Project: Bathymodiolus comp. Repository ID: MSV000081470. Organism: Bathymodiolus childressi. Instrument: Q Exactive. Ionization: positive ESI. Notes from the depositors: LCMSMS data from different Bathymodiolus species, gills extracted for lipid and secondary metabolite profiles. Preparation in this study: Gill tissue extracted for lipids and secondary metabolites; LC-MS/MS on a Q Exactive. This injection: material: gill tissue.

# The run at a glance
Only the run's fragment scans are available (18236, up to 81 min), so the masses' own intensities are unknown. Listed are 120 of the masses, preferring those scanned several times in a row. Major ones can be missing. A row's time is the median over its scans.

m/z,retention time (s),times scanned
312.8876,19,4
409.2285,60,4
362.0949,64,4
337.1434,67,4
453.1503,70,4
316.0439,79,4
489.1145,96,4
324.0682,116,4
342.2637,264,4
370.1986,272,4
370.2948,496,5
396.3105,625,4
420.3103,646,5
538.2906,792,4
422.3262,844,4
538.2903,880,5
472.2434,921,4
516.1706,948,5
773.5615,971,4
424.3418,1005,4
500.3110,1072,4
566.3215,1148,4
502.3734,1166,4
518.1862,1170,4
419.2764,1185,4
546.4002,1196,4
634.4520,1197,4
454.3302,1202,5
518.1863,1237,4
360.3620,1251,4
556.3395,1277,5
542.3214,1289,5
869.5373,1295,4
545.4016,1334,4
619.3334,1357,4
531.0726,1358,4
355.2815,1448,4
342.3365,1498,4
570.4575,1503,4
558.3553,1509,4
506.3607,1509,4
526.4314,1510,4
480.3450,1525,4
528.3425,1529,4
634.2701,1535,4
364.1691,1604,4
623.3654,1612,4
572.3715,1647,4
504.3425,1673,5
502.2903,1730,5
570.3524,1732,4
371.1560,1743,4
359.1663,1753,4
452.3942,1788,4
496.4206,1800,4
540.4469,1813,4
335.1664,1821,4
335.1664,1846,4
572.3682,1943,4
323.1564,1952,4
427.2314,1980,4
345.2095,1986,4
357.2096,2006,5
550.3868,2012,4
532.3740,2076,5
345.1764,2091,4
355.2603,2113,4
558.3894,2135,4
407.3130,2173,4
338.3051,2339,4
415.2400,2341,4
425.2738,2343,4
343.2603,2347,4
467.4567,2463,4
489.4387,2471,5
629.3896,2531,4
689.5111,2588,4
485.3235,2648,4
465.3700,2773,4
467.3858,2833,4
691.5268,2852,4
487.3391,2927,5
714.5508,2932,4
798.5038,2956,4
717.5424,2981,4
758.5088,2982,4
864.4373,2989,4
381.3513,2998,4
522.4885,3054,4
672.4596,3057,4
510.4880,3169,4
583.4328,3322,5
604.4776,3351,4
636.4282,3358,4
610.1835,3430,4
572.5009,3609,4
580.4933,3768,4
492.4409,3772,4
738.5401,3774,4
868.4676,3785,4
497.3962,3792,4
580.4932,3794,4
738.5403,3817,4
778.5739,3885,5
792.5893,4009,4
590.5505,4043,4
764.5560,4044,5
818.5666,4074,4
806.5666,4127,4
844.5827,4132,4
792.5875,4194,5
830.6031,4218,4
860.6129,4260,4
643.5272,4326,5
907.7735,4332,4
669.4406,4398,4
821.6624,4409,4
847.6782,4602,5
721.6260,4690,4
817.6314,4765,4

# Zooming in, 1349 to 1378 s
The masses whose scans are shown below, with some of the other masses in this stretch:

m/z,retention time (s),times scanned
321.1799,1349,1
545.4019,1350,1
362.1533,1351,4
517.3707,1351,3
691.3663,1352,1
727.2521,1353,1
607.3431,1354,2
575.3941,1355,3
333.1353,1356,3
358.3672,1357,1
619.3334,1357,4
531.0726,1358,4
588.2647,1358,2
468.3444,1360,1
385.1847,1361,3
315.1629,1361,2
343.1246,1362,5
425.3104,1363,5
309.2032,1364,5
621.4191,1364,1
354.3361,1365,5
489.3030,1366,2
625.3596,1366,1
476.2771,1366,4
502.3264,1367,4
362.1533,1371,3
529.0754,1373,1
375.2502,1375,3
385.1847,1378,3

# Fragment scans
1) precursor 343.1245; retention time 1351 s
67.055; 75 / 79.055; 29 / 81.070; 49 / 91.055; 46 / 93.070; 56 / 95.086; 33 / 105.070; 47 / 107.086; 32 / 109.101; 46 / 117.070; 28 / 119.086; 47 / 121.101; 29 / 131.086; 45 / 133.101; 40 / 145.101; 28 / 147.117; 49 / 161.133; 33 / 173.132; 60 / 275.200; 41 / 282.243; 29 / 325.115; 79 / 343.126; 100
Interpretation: Losses from the precursor: H2O to 325.115. Small ions: 147.117 C11H15+, 133.101 C10H13+, 131.086 C10H11+, 121.101 C9H13+, 119.086 C9H11+, 117.070 C9H9+, 109.101 C8H13+, 107.086 C8H11+, 105.070 C8H9+, 95.086 C7H11+, 93.070 C7H9+, 91.055 C7H7+, 81.070 C6H9+, 79.055 C6H7+, 67.055 C5H7+. Possible markers: 91.055 (benzyl or tropylium).

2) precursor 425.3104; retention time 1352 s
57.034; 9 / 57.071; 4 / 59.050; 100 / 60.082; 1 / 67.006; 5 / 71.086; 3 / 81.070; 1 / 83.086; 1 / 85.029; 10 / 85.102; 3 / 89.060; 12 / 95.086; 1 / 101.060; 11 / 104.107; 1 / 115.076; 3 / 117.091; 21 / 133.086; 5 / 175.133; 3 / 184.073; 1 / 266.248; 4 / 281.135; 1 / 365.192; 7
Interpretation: [M+H]+ of C21H44O8, probably PPG (7), CC(O)COC(C)COC(C)COC(C)COC(C)COC(C)COC(C)CO. Confidence 0.70. Class: Organooxygen compounds.
Annotated peaks:
- 57.034 C3H5O+
- 59.050 C3H7O+
- 85.029 C4H5O2+
- 89.060 C4H9O2+
- 101.060 C5H9O2+
- 117.091 C6H13O2+
- 133.086 C6H13O3+
Possible structures for C21H44O8 [M+H]+ (probability):
- PPG (7), CC(O)COC(C)COC(C)COC(C)COC(C)COC(C)COC(C)CO 70%
- none of these 30%

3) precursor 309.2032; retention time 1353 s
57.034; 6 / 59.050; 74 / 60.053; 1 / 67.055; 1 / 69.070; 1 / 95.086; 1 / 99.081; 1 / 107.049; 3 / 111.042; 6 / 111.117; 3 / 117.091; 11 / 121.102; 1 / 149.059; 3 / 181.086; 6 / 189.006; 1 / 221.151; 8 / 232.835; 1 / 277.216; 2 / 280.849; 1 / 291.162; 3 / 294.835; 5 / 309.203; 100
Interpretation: [M+Na]+ of C16H30O4; best candidate, uncertain: 2,2,4-Trimethyl-1,3-pentadienol diisobutyrate, CC(C)C(=O)OCC(C)(C)C(OC(=O)C(C)C)C(C)C. Confidence 0.52.
Annotated peaks:
- 57.034 C3H5O+
- 59.050 C3H7O+
- 111.042 C4H8NaO2+ loss of C12H22O2
- 117.091 C6H13O2+ loss of C10H17NaO2
- 309.203 C16H30NaO4+ (precursor)
Possible structures for C16H30O4 [M+Na]+ (probability):
- 2,2,4-Trimethyl-1,3-pentadienol diisobutyrate, CC(C)C(=O)OCC(C)(C)C(OC(=O)C(C)C)C(C)C 52%
- none of these 48%

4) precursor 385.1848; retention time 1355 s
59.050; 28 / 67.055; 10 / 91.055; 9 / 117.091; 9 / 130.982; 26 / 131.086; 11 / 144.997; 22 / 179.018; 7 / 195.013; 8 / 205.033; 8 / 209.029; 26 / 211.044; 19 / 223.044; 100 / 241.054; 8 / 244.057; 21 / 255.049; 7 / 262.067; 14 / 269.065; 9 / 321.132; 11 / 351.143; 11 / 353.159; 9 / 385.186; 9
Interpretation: Small ions: 131.086 C10H11+, 117.091 C6H13O2+, 91.055 C7H7+, 67.055 C5H7+.

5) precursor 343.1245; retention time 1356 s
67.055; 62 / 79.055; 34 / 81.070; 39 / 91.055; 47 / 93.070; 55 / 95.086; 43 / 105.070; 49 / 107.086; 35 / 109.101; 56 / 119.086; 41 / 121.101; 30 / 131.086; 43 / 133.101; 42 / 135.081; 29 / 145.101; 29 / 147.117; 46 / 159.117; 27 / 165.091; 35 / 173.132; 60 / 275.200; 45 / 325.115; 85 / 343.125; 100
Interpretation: Losses from the precursor: H2O to 325.115. Small ions: 159.117 C12H15+, 145.101 C11H13+, 135.081 C9H11O+, 133.101 C10H13+, 131.086 C10H11+, 121.101 C9H13+, 119.086 C9H11+, 109.101 C8H13+, 107.086 C8H11+, 105.070 C8H9+, 95.086 C7H11+, 93.070 C7H9+, 91.055 C7H7+, 81.070 C6H9+, 79.055 C6H7+, 67.055 C5H7+. Possible markers: 91.055 (benzyl or tropylium).

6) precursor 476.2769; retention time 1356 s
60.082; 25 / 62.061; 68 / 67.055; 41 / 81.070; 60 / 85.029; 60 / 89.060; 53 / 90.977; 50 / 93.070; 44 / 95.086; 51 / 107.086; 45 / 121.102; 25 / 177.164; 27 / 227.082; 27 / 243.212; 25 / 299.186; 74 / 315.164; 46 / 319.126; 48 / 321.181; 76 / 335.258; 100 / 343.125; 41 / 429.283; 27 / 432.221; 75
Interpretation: Composition C23H43NO7P+; not identified further. Confidence 0.94. Class: Glycerophospholipids. This scan alone may not settle the call.
Annotated peaks:
- 60.082 C3H10N+
- 62.061 C2H8NO+
- 67.055 C5H7+
- 81.070 C6H9+
- 85.029 C4H5O2+
- 89.060 C4H9O2+
- 93.070 C7H9+
- 95.086 C7H11+
- 107.086 C8H11+
- 121.102 C9H13+
- 177.164 C13H21+
- 243.212 C18H27+

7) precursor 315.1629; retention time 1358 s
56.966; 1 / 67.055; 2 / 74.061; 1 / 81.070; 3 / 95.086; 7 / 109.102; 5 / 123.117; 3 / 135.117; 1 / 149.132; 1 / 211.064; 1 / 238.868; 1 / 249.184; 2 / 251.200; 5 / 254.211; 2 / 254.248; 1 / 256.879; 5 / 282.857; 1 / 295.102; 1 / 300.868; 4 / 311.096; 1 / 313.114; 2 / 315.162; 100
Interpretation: Small ions: 123.117 C9H15+, 109.102 C8H13+, 95.086 C7H11+, 81.070 C6H9+, 74.061 C3H8NO+, 67.055 C5H7+.

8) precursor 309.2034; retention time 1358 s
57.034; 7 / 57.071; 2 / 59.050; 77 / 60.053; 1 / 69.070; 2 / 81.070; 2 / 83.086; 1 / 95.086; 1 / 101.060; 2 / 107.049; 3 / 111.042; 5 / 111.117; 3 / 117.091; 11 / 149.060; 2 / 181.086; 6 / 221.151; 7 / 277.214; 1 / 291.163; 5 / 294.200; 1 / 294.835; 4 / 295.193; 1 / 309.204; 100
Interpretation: [M+Na]+ of C16H30O4; best candidate, uncertain: 2,2,4-Trimethyl-1,3-pentadienol diisobutyrate, CC(C)C(=O)OCC(C)(C)C(OC(=O)C(C)C)C(C)C. Confidence 0.52.
Annotated peaks:
- 57.034 C3H5O+
- 59.050 C3H7O+
- 107.049 C7H7O+
- 111.042 C4H8NaO2+ loss of C12H22O2
- 117.091 C6H13O2+ loss of C10H17NaO2
- 309.204 C16H30NaO4+ (precursor)
Possible structures for C16H30O4 [M+Na]+ (probability):
- 2,2,4-Trimethyl-1,3-pentadienol diisobutyrate, CC(C)C(=O)OCC(C)(C)C(OC(=O)C(C)C)C(C)C 52%
- none of these 48%

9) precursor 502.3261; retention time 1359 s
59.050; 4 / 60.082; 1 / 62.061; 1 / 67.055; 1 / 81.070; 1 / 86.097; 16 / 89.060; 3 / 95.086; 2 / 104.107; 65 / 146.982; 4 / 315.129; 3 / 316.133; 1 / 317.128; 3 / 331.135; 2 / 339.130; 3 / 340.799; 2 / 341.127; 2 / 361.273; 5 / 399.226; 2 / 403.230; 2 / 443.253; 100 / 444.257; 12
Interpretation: C24H50NNaO6P+; most likely C24H50NO6P as [M+Na]+. No structure assigned. Confidence 0.97. Class: Glycerophospholipids.
Annotated peaks:
- 86.097 C5H12N+
- 104.107 C5H14NO+
- 146.982 C2H5NaO4P+
- 443.253 C21H41NaO6P+ loss of C3H9N

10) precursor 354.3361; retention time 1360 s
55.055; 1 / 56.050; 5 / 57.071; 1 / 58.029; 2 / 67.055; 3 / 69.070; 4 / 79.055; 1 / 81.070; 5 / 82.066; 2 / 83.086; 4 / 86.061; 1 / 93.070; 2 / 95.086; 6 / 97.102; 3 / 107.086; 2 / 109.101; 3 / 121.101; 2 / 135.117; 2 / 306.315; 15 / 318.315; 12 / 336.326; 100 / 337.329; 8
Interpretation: Composition C22H44NO2+; not identified further.

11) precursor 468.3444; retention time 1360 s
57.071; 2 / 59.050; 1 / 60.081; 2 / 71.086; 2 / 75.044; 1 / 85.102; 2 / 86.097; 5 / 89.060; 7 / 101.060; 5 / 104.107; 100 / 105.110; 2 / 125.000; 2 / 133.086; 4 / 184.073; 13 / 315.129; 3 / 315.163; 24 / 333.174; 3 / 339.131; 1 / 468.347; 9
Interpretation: Likely the lipid LPC O-15:0 (C23H50NO6P, [M+H]+). Confidence 0.85.
Annotated peaks:
- 86.097 C5H12N+
- 101.060 C5H9O2+
- 104.107 C5H14NO+
- 184.073 C5H15NO4P+
- 468.347 C23H51NO6P+ (precursor)

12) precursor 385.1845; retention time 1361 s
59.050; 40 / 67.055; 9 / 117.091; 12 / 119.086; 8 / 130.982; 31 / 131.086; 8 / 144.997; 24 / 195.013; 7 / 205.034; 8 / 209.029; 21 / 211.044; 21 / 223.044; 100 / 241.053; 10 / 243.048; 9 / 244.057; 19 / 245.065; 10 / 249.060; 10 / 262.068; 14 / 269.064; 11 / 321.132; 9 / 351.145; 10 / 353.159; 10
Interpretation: Small ions: 131.086 C10H11+, 119.086 C9H11+, 117.091 C6H13O2+, 67.055 C5H7+.

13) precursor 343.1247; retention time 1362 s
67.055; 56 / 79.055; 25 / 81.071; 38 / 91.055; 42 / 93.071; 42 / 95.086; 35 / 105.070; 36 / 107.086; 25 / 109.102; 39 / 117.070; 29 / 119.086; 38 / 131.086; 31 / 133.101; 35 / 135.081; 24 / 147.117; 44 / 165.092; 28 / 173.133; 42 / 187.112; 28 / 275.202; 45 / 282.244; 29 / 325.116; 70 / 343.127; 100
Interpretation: Losses from the precursor: H2O to 325.116. Small ions: 135.081 C9H11O+, 133.101 C10H13+, 131.086 C10H11+, 119.086 C9H11+, 117.070 C9H9+, 109.102 C8H13+, 107.086 C8H11+, 105.070 C8H9+, 95.086 C7H11+, 93.071 C7H9+, 91.055 C7H7+. Possible markers: 91.055 (benzyl or tropylium).

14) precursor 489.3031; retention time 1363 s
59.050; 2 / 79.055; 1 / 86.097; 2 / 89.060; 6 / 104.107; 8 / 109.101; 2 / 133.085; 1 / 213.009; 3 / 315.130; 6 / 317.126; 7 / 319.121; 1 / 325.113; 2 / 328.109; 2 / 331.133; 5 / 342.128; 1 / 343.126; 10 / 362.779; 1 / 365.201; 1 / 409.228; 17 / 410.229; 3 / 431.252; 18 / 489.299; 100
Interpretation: Small ions: 109.101 C8H13+, 104.107 C5H14NO+, 89.060 C4H9O2+, 86.097 C5H12N+, 79.055 C6H7+, 59.050 C3H7O+. Possible markers: 104.107 (choline), 89.060 (polyethylene glycol unit).

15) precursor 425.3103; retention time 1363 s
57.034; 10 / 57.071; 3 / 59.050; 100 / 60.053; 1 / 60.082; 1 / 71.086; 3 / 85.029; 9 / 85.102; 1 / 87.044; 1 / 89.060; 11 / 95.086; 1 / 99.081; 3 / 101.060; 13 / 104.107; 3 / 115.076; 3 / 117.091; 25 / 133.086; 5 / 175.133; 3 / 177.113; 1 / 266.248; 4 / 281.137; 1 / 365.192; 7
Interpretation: [M+H]+ of C21H44O8, probably PPG (7), CC(O)COC(C)COC(C)COC(C)COC(C)COC(C)COC(C)CO. Confidence 0.71. Class: Organooxygen compounds.
Annotated peaks:
- 57.034 C3H5O+
- 59.050 C3H7O+
- 85.029 C4H5O2+
- 89.060 C4H9O2+
- 101.060 C5H9O2+
- 117.091 C6H13O2+
- 133.086 C6H13O3+
Possible structures for C21H44O8 [M+H]+ (probability):
- PPG (7), CC(O)COC(C)COC(C)COC(C)COC(C)COC(C)COC(C)CO 71%
- none of these 29%

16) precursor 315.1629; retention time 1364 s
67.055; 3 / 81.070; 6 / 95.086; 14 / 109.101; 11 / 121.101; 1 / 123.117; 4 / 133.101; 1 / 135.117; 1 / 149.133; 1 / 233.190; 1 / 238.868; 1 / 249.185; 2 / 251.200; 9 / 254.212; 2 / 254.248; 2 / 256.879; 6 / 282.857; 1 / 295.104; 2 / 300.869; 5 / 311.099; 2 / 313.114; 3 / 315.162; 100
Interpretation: Small ions: 149.133 C11H17+, 135.117 C10H15+, 123.117 C9H15+, 109.101 C8H13+, 95.086 C7H11+, 81.070 C6H9+, 67.055 C5H7+. Candidate ion formulas, none certain: C16H27O4S+ 0.09.

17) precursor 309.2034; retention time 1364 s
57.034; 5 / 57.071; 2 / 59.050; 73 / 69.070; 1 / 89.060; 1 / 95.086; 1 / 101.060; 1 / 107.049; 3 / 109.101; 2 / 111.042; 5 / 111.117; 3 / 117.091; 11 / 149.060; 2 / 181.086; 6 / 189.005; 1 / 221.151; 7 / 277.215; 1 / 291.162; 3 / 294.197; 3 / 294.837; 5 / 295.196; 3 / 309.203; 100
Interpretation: [M+Na]+ of C16H30O4; best candidate, uncertain: 2,2,4-Trimethyl-1,3-pentadienol diisobutyrate, CC(C)C(=O)OCC(C)(C)C(OC(=O)C(C)C)C(C)C. Confidence 0.52.
Annotated peaks:
- 57.034 C3H5O+
- 59.050 C3H7O+
- 111.042 C4H8NaO2+ loss of C12H22O2
- 117.091 C6H13O2+ loss of C10H17NaO2
- 221.151 C12H22NaO2+ loss of C4H8O2
- 309.203 C16H30NaO4+ (precursor)
Possible structures for C16H30O4 [M+Na]+ (probability):
- 2,2,4-Trimethyl-1,3-pentadienol diisobutyrate, CC(C)C(=O)OCC(C)(C)C(OC(=O)C(C)C)C(C)C 52%
- none of these 48%

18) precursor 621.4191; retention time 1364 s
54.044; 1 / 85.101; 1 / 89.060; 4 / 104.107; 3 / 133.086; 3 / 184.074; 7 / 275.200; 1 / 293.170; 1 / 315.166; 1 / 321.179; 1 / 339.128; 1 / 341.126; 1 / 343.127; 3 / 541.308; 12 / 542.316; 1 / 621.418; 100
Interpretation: Small ions: 104.107 C5H14NO+, 89.060 C4H9O2+, 85.101 C6H13+. Possible markers: 104.107 (choline), 89.060 (polyethylene glycol unit).

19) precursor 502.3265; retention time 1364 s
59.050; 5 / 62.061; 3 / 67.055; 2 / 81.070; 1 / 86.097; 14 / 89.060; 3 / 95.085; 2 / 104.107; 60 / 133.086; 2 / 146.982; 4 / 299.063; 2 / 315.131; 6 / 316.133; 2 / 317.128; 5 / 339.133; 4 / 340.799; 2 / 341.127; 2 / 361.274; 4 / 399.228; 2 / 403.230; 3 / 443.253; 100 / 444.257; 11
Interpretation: C24H50NNaO6P+; most likely C24H50NO6P as [M+Na]+. No structure assigned. Confidence 0.97. Class: Glycerophospholipids.
Annotated peaks:
- 59.050 C3H7O+
- 86.097 C5H12N+
- 104.107 C5H14NO+
- 361.274 C23H37O3+
- 443.253 C21H41NaO6P+ loss of C3H9N

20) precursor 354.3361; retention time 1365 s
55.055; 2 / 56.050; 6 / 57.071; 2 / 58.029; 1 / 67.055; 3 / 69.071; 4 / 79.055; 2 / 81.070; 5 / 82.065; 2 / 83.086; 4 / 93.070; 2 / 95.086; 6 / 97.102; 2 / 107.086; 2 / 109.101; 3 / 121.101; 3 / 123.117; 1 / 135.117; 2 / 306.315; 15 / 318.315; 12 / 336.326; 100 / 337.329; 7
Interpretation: Composition C22H44NO2+; not identified further.

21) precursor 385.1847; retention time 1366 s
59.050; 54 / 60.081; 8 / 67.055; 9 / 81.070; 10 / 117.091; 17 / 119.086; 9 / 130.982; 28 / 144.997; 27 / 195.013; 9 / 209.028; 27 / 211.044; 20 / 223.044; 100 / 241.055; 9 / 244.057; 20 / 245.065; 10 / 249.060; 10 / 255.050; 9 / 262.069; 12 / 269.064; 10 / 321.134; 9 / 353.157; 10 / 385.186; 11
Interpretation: Small ions: 119.086 C9H11+, 117.091 C6H13O2+, 81.070 C6H9+, 60.081 C3H10N+.

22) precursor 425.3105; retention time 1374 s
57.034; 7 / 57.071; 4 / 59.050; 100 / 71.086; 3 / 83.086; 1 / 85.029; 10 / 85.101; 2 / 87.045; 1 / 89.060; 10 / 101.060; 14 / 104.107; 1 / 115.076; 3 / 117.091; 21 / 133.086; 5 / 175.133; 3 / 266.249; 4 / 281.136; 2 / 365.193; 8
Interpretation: [M+H]+ of C21H44O8, probably PPG (7), CC(O)COC(C)COC(C)COC(C)COC(C)COC(C)COC(C)CO. Confidence 0.71. Class: Organooxygen compounds.
Annotated peaks:
- 57.034 C3H5O+
- 59.050 C3H7O+
- 85.029 C4H5O2+
- 89.060 C4H9O2+
- 101.060 C5H9O2+
- 117.091 C6H13O2+
- 133.086 C6H13O3+
Possible structures for C21H44O8 [M+H]+ (probability):
- PPG (7), CC(O)COC(C)COC(C)COC(C)COC(C)COC(C)COC(C)CO 71%
- none of these 29%

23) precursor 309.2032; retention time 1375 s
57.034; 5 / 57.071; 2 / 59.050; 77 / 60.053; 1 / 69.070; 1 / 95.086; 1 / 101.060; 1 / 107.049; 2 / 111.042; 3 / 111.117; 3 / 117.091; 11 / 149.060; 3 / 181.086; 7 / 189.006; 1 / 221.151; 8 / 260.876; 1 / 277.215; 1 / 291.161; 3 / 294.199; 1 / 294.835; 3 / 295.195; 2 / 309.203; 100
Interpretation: [M+Na]+ of C16H30O4; best candidate, uncertain: 2,2,4-Trimethyl-1,3-pentadienol diisobutyrate, CC(C)C(=O)OCC(C)(C)C(OC(=O)C(C)C)C(C)C. Confidence 0.52.
Annotated peaks:
- 57.034 C3H5O+
- 59.050 C3H7O+
- 111.042 C4H8NaO2+ loss of C12H22O2
- 117.091 C6H13O2+ loss of C10H17NaO2
- 221.151 C12H22NaO2+ loss of C4H8O2
- 309.203 C16H30NaO4+ (precursor)
Possible structures for C16H30O4 [M+Na]+ (probability):
- 2,2,4-Trimethyl-1,3-pentadienol diisobutyrate, CC(C)C(=O)OCC(C)(C)C(OC(=O)C(C)C)C(C)C 52%
- none of these 48%

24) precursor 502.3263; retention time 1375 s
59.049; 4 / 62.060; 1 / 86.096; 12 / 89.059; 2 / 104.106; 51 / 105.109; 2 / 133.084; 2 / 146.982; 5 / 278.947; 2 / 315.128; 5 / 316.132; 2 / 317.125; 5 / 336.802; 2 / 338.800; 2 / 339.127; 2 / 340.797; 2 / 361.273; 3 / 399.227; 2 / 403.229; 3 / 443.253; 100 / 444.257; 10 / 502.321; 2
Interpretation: C24H50NNaO6P+; most likely C24H50NO6P as [M+Na]+. No structure assigned. Confidence 0.88. Class: Glycerophospholipids. This scan alone may not settle the call.
Annotated peaks:
- 86.096 C5H12N+
- 146.982 C2H5NaO4P+
- 443.253 C21H41NaO6P+ loss of C3H9N

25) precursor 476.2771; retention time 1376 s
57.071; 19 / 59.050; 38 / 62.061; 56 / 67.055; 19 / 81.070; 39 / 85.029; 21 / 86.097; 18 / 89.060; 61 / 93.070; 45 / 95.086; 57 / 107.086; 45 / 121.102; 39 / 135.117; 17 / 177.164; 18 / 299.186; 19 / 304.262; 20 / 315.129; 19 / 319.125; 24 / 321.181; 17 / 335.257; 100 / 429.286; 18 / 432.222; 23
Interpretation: Composition C23H43NO7P+; not identified further. Confidence 0.94. Class: Glycerophospholipids. This scan alone may not settle the call.
Annotated peaks:
- 57.071 C4H9+
- 59.050 C3H7O+
- 62.061 C2H8NO+
- 67.055 C5H7+
- 81.070 C6H9+
- 85.029 C4H5O2+
- 86.097 C5H12N+
- 89.060 C4H9O2+
- 93.070 C7H9+
- 95.086 C7H11+
- 107.086 C8H11+
- 121.102 C9H13+
- 135.117 C10H15+
- 177.164 C13H21+

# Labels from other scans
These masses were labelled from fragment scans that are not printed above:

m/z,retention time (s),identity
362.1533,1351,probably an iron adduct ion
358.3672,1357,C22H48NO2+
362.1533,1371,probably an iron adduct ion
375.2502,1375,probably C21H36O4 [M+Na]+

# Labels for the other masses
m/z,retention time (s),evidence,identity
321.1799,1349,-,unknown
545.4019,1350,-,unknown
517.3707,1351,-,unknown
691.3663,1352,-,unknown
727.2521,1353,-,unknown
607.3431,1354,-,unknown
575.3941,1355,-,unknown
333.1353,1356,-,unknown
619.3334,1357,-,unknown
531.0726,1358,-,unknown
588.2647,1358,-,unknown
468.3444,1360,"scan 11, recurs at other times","likely LPC O-15:0, C23H50NO6P [M+H]+ (perhaps background, or a peak's tail)"
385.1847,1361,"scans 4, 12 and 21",unknown
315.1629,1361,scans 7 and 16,unknown
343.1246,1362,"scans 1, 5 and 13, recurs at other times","unknown (perhaps background, or a peak's tail)"
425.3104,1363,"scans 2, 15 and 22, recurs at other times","likely PPG (7), C21H44O8 [M+H]+, usually a lab contaminant (perhaps background, or a peak's tail)"
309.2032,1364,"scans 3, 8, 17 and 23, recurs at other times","tentatively 2,2,4-Trimethyl-1,3-pentadienol diisobutyrate, C16H30O4 [M+Na]+, usually a lab contaminant (perhaps background, or a peak's tail)"
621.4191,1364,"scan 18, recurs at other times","unknown (perhaps background, or a peak's tail)"
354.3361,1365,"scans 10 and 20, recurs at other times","probably C22H44NO2+ (perhaps background, or a peak's tail)"
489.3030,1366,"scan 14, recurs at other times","unknown (perhaps background, or a peak's tail)"
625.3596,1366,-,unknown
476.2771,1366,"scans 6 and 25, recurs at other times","probably C23H43NO7P+ (perhaps background, or a peak's tail)"
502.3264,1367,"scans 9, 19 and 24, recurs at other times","probably C24H50NO6P [M+Na]+ (perhaps background, or a peak's tail)"
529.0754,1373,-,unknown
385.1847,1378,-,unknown